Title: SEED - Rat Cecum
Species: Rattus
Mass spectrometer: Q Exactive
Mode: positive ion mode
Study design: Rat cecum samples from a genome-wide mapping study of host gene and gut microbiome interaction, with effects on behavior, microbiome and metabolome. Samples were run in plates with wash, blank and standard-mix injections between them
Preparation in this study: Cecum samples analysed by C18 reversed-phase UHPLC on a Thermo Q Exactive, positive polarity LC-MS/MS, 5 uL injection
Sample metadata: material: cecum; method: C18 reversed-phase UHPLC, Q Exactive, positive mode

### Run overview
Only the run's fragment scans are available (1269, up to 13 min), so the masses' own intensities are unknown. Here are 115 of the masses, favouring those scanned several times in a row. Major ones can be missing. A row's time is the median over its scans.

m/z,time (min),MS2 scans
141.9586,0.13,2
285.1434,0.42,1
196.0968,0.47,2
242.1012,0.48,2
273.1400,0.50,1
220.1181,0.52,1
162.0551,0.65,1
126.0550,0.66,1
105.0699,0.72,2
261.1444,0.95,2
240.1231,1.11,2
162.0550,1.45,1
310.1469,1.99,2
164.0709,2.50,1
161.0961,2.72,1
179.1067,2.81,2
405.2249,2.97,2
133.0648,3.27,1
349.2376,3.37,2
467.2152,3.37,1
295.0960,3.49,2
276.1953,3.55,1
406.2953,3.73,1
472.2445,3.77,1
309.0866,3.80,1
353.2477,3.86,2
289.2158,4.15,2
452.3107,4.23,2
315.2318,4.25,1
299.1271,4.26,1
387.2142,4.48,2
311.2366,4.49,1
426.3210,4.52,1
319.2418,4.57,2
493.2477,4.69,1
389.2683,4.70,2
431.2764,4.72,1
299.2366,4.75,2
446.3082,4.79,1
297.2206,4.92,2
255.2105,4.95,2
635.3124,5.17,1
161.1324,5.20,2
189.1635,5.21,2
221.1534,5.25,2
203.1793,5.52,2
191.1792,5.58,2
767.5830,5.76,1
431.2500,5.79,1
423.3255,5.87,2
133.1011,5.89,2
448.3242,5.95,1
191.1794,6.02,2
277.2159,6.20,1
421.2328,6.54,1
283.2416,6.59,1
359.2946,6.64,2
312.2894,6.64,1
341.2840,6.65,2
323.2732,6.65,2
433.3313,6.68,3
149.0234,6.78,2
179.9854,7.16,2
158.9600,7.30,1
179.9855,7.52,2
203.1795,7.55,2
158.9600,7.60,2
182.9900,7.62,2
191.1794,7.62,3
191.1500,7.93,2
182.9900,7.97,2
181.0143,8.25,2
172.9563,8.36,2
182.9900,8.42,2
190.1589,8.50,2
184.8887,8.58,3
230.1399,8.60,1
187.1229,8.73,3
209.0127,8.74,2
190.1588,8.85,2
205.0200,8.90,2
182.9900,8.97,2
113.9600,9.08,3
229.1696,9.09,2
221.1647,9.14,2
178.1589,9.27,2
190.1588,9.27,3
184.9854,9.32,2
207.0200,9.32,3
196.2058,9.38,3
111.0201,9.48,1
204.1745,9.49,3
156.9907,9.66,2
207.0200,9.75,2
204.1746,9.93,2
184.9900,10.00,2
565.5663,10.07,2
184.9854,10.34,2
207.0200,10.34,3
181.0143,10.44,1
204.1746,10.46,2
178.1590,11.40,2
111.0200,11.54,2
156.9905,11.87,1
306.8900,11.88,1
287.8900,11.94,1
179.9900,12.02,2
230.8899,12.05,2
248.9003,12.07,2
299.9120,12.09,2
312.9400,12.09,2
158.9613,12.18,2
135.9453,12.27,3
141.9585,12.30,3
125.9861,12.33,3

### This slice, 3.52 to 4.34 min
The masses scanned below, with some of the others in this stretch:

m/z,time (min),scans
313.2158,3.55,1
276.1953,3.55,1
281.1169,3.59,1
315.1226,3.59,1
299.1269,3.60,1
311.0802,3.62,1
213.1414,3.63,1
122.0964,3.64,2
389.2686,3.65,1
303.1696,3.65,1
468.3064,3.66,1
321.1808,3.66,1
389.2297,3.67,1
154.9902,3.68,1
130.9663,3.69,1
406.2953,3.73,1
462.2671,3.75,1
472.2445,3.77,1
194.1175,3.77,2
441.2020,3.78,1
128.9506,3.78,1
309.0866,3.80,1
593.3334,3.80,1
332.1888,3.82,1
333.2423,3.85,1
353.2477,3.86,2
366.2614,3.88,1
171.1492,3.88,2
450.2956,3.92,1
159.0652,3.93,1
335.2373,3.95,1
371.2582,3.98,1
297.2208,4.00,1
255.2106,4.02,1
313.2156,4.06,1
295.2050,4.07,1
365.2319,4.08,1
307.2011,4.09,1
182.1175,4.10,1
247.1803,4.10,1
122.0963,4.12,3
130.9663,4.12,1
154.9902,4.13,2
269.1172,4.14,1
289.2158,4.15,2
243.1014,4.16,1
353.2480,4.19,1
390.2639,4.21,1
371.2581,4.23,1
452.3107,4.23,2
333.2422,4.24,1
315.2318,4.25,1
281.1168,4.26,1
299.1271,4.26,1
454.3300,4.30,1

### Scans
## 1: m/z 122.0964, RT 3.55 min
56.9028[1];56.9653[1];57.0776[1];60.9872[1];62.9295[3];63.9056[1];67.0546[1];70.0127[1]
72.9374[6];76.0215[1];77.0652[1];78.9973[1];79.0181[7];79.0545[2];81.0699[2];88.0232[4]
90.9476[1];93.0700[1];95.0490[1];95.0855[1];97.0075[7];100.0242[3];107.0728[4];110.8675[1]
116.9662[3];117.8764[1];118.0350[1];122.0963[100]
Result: Ion formula C8H12N+; adduct and structure open. This scan alone may not settle the call.

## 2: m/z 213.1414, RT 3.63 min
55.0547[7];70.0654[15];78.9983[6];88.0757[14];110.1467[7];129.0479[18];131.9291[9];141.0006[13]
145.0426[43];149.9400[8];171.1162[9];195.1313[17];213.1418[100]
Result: Likely inorganic or metal-containing ion. This scan alone may not settle the call. Confidence 0.78.

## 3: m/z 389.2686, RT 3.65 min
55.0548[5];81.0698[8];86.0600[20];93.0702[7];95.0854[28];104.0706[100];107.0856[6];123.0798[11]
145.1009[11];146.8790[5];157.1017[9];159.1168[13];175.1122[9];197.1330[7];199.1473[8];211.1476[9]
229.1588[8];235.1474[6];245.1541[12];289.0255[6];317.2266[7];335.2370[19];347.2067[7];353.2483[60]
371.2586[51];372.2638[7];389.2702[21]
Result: Tentative composition C24H37O4+. Confidence 0.74.
Peak formulas, by exact mass:
  55.0548 C4H7+
  81.0698 C6H9+
  93.0702 C7H9+
  95.0854 C7H11+
  107.0856 C8H11+
  123.0798 C8H11O+
  145.1009 C11H13+
  157.1017 C12H13+
  159.1168 C12H15+
  175.1122 C12H15O+
  197.1330 C15H17+ (C9H20O4 lost)
  199.1473 C15H19+ (C9H18O4 lost)
  211.1476 C16H19+ (C8H18O4 lost)
  229.1588 C16H21O+ (C8H16O3 lost)
  245.1541 C16H21O2+ (C8H16O2 lost)
  317.2266 C24H29+
  335.2370 C24H31O+ (3 H2O lost)
  353.2483 C24H33O2+ (2 H2O lost)
  371.2586 C24H35O3+ (H2O lost)
  389.2702 C24H37O4+ precursor

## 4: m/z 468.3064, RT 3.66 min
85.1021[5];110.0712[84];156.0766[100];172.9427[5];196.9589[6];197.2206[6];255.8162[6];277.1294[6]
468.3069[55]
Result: Tentative composition C24H42N3O6+. Confidence 0.72.
Possible structures for C24H41N3O6 [M+H]+ (probability):
  CCCCCCCCC1OOC(CCCCCCCC(=O)NC(Cc2cnc[nH]2)C(=O)O)O1 (in silico): 0.11
  other: 0.89
Peak formulas, by exact mass:
  85.1021 C6H13+
  110.0712 C5H8N3+
  156.0766 C6H10N3O2+
  468.3069 C24H42N3O6+ precursor

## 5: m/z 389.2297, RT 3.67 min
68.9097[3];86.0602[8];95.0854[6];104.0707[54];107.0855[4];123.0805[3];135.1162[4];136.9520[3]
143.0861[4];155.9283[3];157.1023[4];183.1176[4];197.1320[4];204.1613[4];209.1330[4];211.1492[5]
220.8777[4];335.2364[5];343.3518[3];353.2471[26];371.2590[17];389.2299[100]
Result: Tentative composition C21H34NaO5+. This scan alone may not settle the call.

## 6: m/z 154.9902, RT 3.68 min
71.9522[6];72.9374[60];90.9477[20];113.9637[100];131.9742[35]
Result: Likely inorganic or metal-containing ion. Confidence 0.80.

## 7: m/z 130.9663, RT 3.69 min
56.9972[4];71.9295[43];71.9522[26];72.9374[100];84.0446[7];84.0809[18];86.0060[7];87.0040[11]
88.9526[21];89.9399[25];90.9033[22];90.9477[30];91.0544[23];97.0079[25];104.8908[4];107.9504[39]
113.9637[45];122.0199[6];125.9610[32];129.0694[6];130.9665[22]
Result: Likely inorganic or metal-containing ion. Confidence 0.80.

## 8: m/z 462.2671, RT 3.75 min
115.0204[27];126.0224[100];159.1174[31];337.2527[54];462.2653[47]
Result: C26H40NO4S+; most likely C26H39NO4S as [M+H]+. No structure assigned. Confidence 0.70. Likely class: Steroids and steroid derivatives.
Peak formulas, by exact mass:
  115.0204 C5H7OS+
  126.0224 C2H8NO3S+
  159.1174 C12H15+
  337.2527 C24H33O+ (C2H7NO3S lost)
  462.2653 C26H40NO4S+ precursor

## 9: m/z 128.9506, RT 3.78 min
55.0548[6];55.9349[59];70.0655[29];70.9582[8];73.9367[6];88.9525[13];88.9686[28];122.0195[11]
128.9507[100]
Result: Likely inorganic or metal-containing ion. This scan alone may not settle the call. Confidence 0.78.

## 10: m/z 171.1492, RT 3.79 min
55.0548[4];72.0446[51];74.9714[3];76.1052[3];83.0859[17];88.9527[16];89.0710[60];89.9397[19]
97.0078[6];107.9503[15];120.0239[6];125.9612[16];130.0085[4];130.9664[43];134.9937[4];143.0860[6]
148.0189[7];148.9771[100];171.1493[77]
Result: Tentative composition C9H19N2O+.

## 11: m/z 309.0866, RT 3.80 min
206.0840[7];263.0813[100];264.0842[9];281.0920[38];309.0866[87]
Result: [M+H]+ of C17H12N2O4, probably Flazin, O=C(O)c1cc2c([nH]c3ccccc32)c(-c2ccc(CO)o2)n1. Confidence 0.75.
Possible structures for C17H12N2O4 [M+H]+ (probability):
  Flazin, O=C(O)c1cc2c([nH]c3ccccc32)c(-c2ccc(CO)o2)n1: 0.75
  other: 0.25
Peak formulas, by exact mass:
  263.0813 C16H11N2O2+ (CH2O2 lost)
  281.0920 C16H13N2O3+ (CO lost)
  309.0866 C17H13N2O4+ precursor

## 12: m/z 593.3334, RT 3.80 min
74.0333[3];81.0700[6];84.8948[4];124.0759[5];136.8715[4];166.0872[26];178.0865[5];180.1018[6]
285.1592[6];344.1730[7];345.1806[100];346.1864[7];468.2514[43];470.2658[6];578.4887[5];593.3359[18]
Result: Tentatively Urobilinogen, CCC1=C(C)C(Cc2[nH]c(Cc3[nH]c(CC4NC(=O)C(C)=C4CC)c(C)c3CCC(=O)O)c(CCC(=O)O)c2C)NC1=O (C33H44N4O6, [M+H]+). Confidence 0.53. Likely class: Tetrapyrroles and derivatives.
Possible structures for C33H44N4O6 [M+H]+ (probability):
  Urobilinogen, CCC1=C(C)C(Cc2[nH]c(Cc3[nH]c(CC4NC(=O)C(C)=C4CC)c(C)c3CCC(=O)O)c(CCC(=O)O)c2C)NC1=O: 0.53
  other: 0.47
Peak formulas, by exact mass:
  81.0700 C6H9+
  124.0759 C7H10NO+
  166.0872 C9H12NO2+
  178.0865 C10H12NO2+
  180.1018 C10H14NO2+
  285.1592 C17H21N2O2+
  345.1806 C19H25N2O4+
  468.2514 C28H36O6+•
  470.2658 C26H36N3O5+ (C7H9NO lost)
  593.3359 C33H45N4O6+ precursor

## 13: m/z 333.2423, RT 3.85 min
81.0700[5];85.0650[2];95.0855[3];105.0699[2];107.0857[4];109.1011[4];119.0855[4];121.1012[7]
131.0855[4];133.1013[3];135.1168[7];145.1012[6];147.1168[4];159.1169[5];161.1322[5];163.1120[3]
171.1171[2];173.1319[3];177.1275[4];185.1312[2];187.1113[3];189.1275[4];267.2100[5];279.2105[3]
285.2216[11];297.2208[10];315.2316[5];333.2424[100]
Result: [M+H]+ of C21H32O3; a weak lead is Alfaxalone, CC(=O)C1CCC2C3CCC4CC(O)CCC4(C)C3C(=O)CC12C or something close to it. Confidence 0.63. Likely class: Steroids and steroid derivatives.
Possible structures for C21H32O3 [M+H]+ (probability):
  Alfaxalone, CC(=O)C1CCC2C3CCC4CC(O)CCC4(C)C3C(=O)CC12C: 0.47
  CC(=O)C1CCC2C3CCC4CC(O)CCC4(C)C3C3OC3C12C: 0.06
  other: 0.47
Peak formulas, by exact mass:
  81.0700 C6H9+
  85.0650 C5H9O+
  95.0855 C7H11+
  105.0699 C8H9+
  107.0857 C8H11+
  109.1011 C8H13+
  119.0855 C9H11+
  121.1012 C9H13+
  131.0855 C10H11+
  133.1013 C10H13+
  135.1168 C10H15+ (C11H18O3 lost)
  145.1012 C11H13+ (C10H20O3 lost)
  147.1168 C11H15+ (C10H18O3 lost)
  159.1169 C12H15+ (C9H18O3 lost)
  161.1322 C12H17+ (C9H16O3 lost)
  163.1120 C11H15O+ (C10H18O2 lost)
  171.1171 C13H15+ (C8H18O3 lost)
  173.1319 C13H17+ (C8H16O3 lost)
  177.1275 C12H17O+ (C9H16O2 lost)
  187.1113 C13H15O+ (C8H18O2 lost)
  189.1275 C13H17O+ (C8H16O2 lost)
  267.2100 C20H27+
  279.2105 C21H27+ (3 H2O lost)
  285.2216 C20H29O+ (CH4O2 lost)
  297.2208 C21H29O+ (2 H2O lost)
  315.2316 C21H31O2+ (H2O lost)
  333.2424 C21H33O3+ precursor

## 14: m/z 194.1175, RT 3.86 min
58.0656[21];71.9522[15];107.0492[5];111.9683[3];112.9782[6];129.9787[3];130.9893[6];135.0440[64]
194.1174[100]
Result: C11H16NO2+; most likely C11H16NO2 as [M]+. No structure assigned. Confidence 0.81.
Possible structures for C11H16NO2 [M]+ (probability):
  (4-carboxyphenyl)methyl-trimethylazanium, C[N+](C)(C)Cc1ccc(C(=O)O)cc1: 0.48
  (3-carboxyphenyl)methyl-trimethylazanium, C[N+](C)(C)Cc1cccc(C(=O)O)c1: 0.03
  other: 0.49
Peak formulas, by exact mass:
  58.0656 C3H8N+ (C8H8O2 lost)
  107.0492 C7H7O+ (C4H9NO lost)
  135.0440 C8H7O2+ (C3H9N lost)
  194.1174 C11H16NO2+ precursor

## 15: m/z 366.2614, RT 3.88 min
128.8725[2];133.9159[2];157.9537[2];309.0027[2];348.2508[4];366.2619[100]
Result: Tentative composition C19H37NNaO4+.

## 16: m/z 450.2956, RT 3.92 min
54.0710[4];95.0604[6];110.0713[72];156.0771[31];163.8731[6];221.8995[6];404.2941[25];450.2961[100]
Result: C24H40N3O5+; most likely C24H39N3O5 as [M+H]+. No structure assigned. Confidence 0.74. Likely class: Carboxylic acids and derivatives.
Peak formulas, by exact mass:
  95.0604 C5H7N2+
  110.0713 C5H8N3+
  156.0771 C6H10N3O2+
  450.2961 C24H40N3O5+ precursor

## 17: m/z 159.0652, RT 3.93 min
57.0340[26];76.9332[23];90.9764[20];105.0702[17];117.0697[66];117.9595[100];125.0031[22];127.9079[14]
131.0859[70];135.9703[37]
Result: Tentative composition C7H11O4+. This scan alone may not settle the call.

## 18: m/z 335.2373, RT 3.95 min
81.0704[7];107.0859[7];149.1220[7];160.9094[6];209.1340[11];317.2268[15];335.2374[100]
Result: Ion formula C24H31O+; adduct and structure open. This scan alone may not settle the call. Confidence 0.95.
Possible structures for C24H34O3 [M+H-2H2O]+ (probability):
  3-Oxo-5beta-chola-7,11-dien-24-oic Acid, CC(CCC(=O)O)C1CCC2C3=CCC4CC(=O)CCC4(C)C3C=CC21C: 0.06
  CC12CCC(O)CC1=CC(O)C1C2CCC2(C)C(C3=CCCC3)C(=O)CC12: 0.05
  other: 0.89
Peak formulas, by exact mass:
  81.0704 C6H9+
  107.0859 C8H11+
  317.2268 C24H29+ (H2O lost)
  335.2374 C24H31O+ precursor

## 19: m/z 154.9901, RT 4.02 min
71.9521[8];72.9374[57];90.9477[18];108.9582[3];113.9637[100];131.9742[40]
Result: Likely inorganic or metal-containing ion. Confidence 0.80.

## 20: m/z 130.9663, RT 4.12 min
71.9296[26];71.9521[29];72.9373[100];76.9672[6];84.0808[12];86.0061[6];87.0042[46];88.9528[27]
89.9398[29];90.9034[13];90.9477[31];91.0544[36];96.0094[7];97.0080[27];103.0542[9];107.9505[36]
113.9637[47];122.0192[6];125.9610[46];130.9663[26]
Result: Likely inorganic or metal-containing ion. Confidence 0.80.

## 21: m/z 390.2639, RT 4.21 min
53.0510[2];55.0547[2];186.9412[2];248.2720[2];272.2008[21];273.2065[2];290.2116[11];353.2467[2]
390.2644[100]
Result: Ion formula C23H36NO4+; adduct and structure open. Confidence 0.97.
Peak formulas, by exact mass:
  55.0547 C4H7+
  272.2008 C18H26NO+ (C5H10O3 lost)
  290.2116 C18H28NO2+ (C5H8O2 lost)
  390.2644 C23H36NO4+ precursor

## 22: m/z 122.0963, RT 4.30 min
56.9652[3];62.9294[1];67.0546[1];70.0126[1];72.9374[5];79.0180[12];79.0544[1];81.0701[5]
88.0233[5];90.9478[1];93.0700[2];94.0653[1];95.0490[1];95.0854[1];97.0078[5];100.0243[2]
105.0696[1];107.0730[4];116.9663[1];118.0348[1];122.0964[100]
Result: Ion formula C8H12N+; adduct and structure open.

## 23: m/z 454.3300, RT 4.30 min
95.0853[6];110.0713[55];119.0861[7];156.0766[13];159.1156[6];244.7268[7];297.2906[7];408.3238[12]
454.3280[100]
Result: Neutral losses: CH2O2 to 408.3238. By mass alone: 156.0766 C6H10N3O2+, 119.0861 C9H11+, 110.0713 C5H8N3+, 95.0853 C7H11+.

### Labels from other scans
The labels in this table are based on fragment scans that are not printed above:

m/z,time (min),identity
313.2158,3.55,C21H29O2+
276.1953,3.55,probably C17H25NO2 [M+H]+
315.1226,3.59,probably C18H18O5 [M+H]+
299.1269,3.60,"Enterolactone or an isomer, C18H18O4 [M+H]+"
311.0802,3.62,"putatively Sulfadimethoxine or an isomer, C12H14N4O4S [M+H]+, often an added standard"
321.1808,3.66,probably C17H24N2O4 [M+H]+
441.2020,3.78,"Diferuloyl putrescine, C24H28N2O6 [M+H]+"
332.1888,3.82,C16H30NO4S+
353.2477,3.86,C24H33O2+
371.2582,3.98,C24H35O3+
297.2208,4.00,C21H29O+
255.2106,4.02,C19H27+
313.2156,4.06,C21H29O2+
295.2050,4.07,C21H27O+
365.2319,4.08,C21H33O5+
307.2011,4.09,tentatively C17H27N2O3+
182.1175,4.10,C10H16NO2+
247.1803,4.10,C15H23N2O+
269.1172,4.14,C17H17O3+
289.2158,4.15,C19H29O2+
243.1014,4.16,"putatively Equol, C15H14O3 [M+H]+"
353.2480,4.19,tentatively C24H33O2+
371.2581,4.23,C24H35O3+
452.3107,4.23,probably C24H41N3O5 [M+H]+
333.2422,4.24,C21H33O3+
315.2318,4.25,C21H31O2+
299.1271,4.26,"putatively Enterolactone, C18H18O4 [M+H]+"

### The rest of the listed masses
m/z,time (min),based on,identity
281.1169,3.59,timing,probably [M+H-H2O]+ of the molecule that gives 299.1269 (Enterolactone or an isomer)
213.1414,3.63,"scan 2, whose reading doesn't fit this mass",unknown
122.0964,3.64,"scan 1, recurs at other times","probably C8H12N+ (perhaps background, or a peak's tail)"
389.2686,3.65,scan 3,tentatively C24H37O4+
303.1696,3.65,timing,probably [M+H-H2O]+ of the molecule that gives 321.1808 (C17H24N2O4)
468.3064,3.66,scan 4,tentatively C24H42N3O6+
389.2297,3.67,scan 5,tentatively C21H34NaO5+
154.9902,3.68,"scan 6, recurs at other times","probably an inorganic or metal-containing ion (perhaps background, or a peak's tail)"
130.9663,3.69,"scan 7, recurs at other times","probably an inorganic or metal-containing ion (perhaps background, or a peak's tail)"
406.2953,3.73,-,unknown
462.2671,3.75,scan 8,probably C26H39NO4S [M+H]+
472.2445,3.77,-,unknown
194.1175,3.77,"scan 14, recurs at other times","probably C11H16NO2 [M]+ (perhaps background, or a peak's tail)"
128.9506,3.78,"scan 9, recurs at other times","probably an inorganic or metal-containing ion (perhaps background, or a peak's tail)"
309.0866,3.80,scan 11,"likely Flazin, C17H12N2O4 [M+H]+"
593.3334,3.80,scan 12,"tentatively Urobilinogen, C33H44N4O6 [M+H]+"
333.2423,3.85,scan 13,"tentatively Alfaxalone or an isomer, C21H32O3 [M+H]+"
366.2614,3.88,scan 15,tentatively C19H37NNaO4+
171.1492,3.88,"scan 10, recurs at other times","tentatively C9H19N2O+ (perhaps background, or a peak's tail)"
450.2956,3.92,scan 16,probably C24H39N3O5 [M+H]+
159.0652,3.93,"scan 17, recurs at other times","tentatively C7H11O4+ (perhaps background, or a peak's tail)"
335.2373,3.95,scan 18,probably C24H31O+
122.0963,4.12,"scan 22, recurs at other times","probably C8H12N+ (perhaps background, or a peak's tail)"
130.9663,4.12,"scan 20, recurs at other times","probably an inorganic or metal-containing ion (perhaps background, or a peak's tail)"
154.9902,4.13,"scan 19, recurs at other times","probably an inorganic or metal-containing ion (perhaps background, or a peak's tail)"
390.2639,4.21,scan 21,C23H36NO4+
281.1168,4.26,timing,probably [M+H-H2O]+ of the molecule that gives 299.1271 (putatively Enterolactone)
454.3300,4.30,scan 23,unknown

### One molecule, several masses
- At 3.60 min, 2 masses probably come from one molecule, Enterolactone or an isomer (C18H18O4): 299.1269 [M+H]+ and 281.1169 [M+H-H2O]+.
- At 3.66 min, 2 masses probably come from one molecule, C17H24N2O4: 321.1808 [M+H]+ and 303.1696 [M+H-H2O]+.
- At 4.26 min, 2 masses probably come from one molecule, putatively Enterolactone (C18H18O4): 299.1271 [M+H]+ and 281.1168 [M+H-H2O]+.